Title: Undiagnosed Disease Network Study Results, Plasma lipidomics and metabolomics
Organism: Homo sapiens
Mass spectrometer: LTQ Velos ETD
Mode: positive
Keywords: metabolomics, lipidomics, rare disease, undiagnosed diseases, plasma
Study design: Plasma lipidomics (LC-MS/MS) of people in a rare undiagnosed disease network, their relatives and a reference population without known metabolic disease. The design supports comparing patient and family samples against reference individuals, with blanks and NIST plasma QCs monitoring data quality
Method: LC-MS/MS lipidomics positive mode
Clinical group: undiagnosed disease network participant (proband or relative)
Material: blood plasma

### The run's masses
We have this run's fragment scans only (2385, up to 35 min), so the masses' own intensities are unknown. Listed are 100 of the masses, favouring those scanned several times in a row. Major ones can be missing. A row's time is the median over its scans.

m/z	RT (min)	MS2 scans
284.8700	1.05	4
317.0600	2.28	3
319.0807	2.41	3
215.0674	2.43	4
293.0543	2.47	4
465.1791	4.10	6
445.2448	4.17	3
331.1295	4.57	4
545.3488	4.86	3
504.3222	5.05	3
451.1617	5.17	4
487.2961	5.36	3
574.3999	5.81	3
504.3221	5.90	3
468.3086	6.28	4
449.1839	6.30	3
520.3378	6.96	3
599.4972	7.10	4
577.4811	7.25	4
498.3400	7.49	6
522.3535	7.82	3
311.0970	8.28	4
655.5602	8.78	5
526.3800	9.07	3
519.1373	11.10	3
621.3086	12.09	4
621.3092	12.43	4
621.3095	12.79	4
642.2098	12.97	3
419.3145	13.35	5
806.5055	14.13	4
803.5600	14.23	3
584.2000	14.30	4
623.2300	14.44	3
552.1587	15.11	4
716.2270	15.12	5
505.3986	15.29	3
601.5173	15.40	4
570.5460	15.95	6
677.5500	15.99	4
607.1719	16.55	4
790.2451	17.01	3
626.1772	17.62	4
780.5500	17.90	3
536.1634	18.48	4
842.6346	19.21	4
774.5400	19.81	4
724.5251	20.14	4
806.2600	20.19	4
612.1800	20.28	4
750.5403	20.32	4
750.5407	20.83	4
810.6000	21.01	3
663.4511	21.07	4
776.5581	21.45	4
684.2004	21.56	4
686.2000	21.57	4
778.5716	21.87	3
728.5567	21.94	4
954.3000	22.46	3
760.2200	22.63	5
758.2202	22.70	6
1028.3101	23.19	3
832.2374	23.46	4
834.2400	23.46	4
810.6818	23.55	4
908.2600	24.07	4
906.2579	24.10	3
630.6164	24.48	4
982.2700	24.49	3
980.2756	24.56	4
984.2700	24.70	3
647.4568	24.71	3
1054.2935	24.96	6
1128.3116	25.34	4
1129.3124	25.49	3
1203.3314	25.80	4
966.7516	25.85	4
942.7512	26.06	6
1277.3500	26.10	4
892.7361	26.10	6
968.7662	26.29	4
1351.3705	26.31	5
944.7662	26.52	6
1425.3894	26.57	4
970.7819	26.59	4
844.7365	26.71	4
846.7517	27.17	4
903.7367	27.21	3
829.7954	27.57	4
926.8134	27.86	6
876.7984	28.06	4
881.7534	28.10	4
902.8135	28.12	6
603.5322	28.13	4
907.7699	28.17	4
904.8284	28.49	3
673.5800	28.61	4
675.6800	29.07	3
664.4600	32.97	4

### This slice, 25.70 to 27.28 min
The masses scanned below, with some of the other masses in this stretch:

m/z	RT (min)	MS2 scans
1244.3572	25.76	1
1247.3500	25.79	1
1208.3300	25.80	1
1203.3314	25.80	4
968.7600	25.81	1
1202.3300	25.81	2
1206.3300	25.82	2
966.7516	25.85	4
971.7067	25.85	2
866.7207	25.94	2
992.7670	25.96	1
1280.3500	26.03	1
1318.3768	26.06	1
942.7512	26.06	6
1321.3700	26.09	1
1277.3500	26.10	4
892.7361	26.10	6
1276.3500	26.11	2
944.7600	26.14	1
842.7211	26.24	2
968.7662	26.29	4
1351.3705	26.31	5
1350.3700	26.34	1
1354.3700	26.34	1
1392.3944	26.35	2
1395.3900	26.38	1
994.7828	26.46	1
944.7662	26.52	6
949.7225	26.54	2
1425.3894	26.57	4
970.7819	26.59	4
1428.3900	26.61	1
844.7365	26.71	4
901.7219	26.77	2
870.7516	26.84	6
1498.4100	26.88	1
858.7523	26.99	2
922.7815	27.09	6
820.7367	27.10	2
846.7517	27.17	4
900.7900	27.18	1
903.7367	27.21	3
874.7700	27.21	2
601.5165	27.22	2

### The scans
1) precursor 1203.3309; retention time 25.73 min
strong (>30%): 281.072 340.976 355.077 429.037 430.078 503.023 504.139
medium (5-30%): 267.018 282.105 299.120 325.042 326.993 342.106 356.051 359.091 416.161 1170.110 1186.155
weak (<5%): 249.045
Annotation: Reads as siloxane background ion. This scan alone may not settle the call.

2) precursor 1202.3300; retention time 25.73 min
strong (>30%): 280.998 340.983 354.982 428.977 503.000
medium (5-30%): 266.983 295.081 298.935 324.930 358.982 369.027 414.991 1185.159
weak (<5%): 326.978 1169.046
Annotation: Reads as siloxane background ion. This scan alone may not settle the call.

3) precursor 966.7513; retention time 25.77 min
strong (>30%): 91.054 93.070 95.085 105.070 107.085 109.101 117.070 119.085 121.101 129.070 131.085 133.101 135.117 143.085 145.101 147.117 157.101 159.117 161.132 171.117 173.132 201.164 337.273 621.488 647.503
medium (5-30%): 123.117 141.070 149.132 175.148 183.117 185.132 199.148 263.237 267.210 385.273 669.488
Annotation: [M+NH4]+ of TG 60:13, C63H96O6 (rule-based lipid annotation).
Peak formulas, by exact mass:
- 91.054 C7H7+
- 93.070 C7H9+
- 95.085 C7H11+
- 105.070 C8H9+
- 107.085 C8H11+
- 109.101 C8H13+
- 117.070 C9H9+
- 119.085 C9H11+
- 121.101 C9H13+
- 123.117 C9H15+
- 129.070 C10H9+
- 131.085 C10H11+
- 133.101 C10H13+
- 135.117 C10H15+
- 141.070 C11H9+
- 143.085 C11H11+
- 145.101 C11H13+
- 147.117 C11H15+
- 149.132 C11H17+
- 157.101 C12H13+
- 159.117 C12H15+
- 161.132 C12H17+
- 171.117 C13H15+
- 173.132 C13H17+
- 175.148 C13H19+
- 183.117 C14H15+
- 185.132 C14H17+
- 199.148 C15H19+
- 201.164 C15H21+
- 263.237 C18H31O+
- 267.210 C20H27+
- 337.273 C21H37O3+
- 385.273 C25H37O3+
- 621.488 C41H65O4+
- 647.503 C43H67O4+
- 669.488 C45H65O4+

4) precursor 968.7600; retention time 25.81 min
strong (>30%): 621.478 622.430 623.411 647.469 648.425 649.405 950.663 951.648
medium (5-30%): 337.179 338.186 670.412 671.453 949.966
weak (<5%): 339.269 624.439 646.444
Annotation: Best ion formula, uncertain: C63H100NO6+. What was isolated is the M+2 isotope of that ion.

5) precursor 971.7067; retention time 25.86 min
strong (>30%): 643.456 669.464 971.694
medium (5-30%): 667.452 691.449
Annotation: Appears at about the same time as scan 3, and together they fit one molecule, C63H96O6, as [M+NH4]+ there and [M+Na]+ here. So this ion is probably C63H96NaO6+.

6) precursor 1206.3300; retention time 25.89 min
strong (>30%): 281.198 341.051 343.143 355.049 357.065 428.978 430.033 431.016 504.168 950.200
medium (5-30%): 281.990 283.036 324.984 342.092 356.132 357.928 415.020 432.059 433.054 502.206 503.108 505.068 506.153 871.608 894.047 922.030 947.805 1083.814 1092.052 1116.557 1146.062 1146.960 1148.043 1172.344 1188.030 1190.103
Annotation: Reads as siloxane background ion. This scan alone may not settle the call.

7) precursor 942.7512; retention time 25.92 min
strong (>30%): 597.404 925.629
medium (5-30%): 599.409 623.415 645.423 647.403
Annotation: Best ion formula, uncertain: C61H100NO6+. This scan alone may not settle the call.

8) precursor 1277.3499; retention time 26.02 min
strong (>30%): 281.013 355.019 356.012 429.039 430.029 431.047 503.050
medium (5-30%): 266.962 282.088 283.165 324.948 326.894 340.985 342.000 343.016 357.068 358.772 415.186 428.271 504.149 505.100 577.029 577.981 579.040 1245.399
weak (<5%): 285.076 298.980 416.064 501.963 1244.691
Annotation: Reads as siloxane background ion. This scan alone may not settle the call.

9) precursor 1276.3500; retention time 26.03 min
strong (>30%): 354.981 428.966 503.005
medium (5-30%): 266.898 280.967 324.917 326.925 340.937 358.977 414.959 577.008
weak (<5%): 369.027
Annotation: Reads as siloxane background ion. This scan alone may not settle the call.

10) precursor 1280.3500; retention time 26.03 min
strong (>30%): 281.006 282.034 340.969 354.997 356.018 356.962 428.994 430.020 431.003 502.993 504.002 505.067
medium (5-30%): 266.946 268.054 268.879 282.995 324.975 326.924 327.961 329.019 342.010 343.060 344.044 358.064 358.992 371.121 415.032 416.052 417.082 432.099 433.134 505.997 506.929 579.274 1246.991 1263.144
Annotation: Reads as siloxane background ion. This scan alone may not settle the call.

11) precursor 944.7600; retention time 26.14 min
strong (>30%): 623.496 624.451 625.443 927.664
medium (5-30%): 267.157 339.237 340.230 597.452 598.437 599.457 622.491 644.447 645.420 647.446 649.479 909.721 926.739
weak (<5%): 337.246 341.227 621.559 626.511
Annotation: Best ion formula, uncertain: C61H100NO6+.

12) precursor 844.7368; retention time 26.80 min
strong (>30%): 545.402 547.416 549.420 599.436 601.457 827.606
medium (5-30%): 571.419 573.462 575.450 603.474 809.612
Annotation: Best ion formula, uncertain: C53H98NO6+. Some main peaks are unassigned, so the spectrum may be mixed.

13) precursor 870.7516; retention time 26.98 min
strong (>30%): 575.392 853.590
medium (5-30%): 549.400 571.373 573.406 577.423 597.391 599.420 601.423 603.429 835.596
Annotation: Best ion formula, uncertain: C55H100NO6+. Some main peaks are unassigned, so the spectrum may be mixed.

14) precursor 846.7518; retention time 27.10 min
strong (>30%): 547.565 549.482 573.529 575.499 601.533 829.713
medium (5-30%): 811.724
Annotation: Best ion formula, uncertain: C53H100NO6+.

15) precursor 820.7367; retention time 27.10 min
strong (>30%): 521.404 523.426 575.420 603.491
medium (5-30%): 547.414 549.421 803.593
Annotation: Best ion formula, uncertain: C51H98NO6+. Some main peaks are unassigned, so the spectrum may be mixed.

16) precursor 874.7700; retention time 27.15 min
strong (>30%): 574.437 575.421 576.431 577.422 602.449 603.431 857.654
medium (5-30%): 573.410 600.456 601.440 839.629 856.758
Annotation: Best ion formula, uncertain: C55H102NO6+. What was isolated is the M+2 isotope of that ion.

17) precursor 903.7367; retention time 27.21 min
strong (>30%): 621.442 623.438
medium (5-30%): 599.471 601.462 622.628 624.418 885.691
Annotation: Ion formula C57H100NaO6+; adduct and structure open. This scan alone may not settle the call. Some main peaks are unassigned, so the spectrum may be mixed.

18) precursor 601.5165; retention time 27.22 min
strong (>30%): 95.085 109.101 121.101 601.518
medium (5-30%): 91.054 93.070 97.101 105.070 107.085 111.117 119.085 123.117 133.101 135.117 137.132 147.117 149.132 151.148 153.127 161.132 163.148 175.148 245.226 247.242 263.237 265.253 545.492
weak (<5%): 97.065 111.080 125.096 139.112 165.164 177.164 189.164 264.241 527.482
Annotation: Best ion formula, uncertain: C39H69O4+.
Peak formulas, by exact mass:
- 91.054 C7H7+
- 93.070 C7H9+
- 95.085 C7H11+
- 97.065 C6H9O+
- 97.101 C7H13+
- 105.070 C8H9+
- 107.085 C8H11+
- 109.101 C8H13+
- 111.080 C7H11O+
- 111.117 C8H15+
- 119.085 C9H11+
- 121.101 C9H13+
- 123.117 C9H15+
- 125.096 C8H13O+
- 133.101 C10H13+
- 135.117 C10H15+
- 137.132 C10H17+
- 139.112 C9H15O+
- 147.117 C11H15+
- 149.132 C11H17+
- 151.148 C11H19+
- 153.127 C10H17O+
- 161.132 C12H17+
- 163.148 C12H19+
- 165.164 C12H21+
- 175.148 C13H19+
- 177.164 C13H21+
- 189.164 C14H21+
- 245.226 C18H29+
- 247.242 C18H31+
- 263.237 C18H31O+
- 265.253 C18H33O+
- 527.482 C36H63O2+ loss of C3H6O2
- 545.492 C36H65O3+ loss of C3H4O
- 601.518 C39H69O4+ precursor

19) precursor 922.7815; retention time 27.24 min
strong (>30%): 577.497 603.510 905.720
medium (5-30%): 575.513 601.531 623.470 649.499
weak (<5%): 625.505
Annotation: Ion formula C59H104NO6+; adduct and structure open. This scan alone may not settle the call.

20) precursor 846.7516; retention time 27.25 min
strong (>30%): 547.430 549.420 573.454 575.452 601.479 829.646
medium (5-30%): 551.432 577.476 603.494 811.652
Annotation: Best ion formula, uncertain: C53H100NO6+. Some main peaks are unassigned, so the spectrum may be mixed.

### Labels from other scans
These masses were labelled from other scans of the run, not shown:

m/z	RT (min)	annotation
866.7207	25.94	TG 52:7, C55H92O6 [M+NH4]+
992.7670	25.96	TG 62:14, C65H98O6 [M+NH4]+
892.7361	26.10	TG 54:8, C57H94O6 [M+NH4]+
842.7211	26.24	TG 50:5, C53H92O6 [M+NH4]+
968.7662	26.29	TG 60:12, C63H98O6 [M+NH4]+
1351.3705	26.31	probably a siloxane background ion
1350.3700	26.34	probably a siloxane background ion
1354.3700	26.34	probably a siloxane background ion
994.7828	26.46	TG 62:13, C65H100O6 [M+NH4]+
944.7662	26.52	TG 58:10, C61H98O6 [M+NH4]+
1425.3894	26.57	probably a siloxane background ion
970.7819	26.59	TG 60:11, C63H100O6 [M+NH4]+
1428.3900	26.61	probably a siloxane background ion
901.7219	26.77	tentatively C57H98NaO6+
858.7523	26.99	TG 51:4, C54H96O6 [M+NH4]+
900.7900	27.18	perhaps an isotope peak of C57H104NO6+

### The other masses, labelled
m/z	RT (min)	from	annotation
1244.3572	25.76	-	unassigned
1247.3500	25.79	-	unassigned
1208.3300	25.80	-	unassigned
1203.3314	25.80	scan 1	probably a siloxane background ion
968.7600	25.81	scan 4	perhaps an isotope peak of C63H100NO6+
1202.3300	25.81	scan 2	probably a siloxane background ion
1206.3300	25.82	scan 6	probably a siloxane background ion
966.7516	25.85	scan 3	TG 60:13, C63H96O6 [M+NH4]+
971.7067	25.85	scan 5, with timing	probably [M+Na]+ of the molecule that gives 966.7516 (TG 60:13)
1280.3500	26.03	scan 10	probably a siloxane background ion
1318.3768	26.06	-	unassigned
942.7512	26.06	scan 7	tentatively C61H100NO6+
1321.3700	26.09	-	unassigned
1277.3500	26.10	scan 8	probably a siloxane background ion
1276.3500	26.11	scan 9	probably a siloxane background ion
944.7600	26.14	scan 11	perhaps an isotope peak of C61H100NO6+
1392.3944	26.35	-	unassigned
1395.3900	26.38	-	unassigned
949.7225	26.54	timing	probably [M+Na]+ of the molecule that gives 944.7662 (TG 58:10)
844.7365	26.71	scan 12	tentatively C53H98NO6+ (the spectrum may be mixed)
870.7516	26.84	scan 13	tentatively C55H100NO6+ (the spectrum may be mixed)
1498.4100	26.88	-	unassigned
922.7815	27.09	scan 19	probably C59H104NO6+
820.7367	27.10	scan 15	tentatively C51H98NO6+ (the spectrum may be mixed)
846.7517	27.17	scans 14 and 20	tentatively C53H100NO6+
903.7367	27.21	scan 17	probably C57H100NaO6+ (the spectrum may be mixed)
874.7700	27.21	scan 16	perhaps an isotope peak of C55H102NO6+
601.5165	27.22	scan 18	tentatively C39H69O4+

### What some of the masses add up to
- At 25.85 min, 2 masses probably come from one molecule, TG 60:13 (C63H96O6): 966.7516 [M+NH4]+ and 971.7067 [M+Na]+.
- At 26.52 min, 2 masses probably come from one molecule, TG 58:10 (C61H98O6): 944.7662 [M+NH4]+ and 949.7225 [M+Na]+.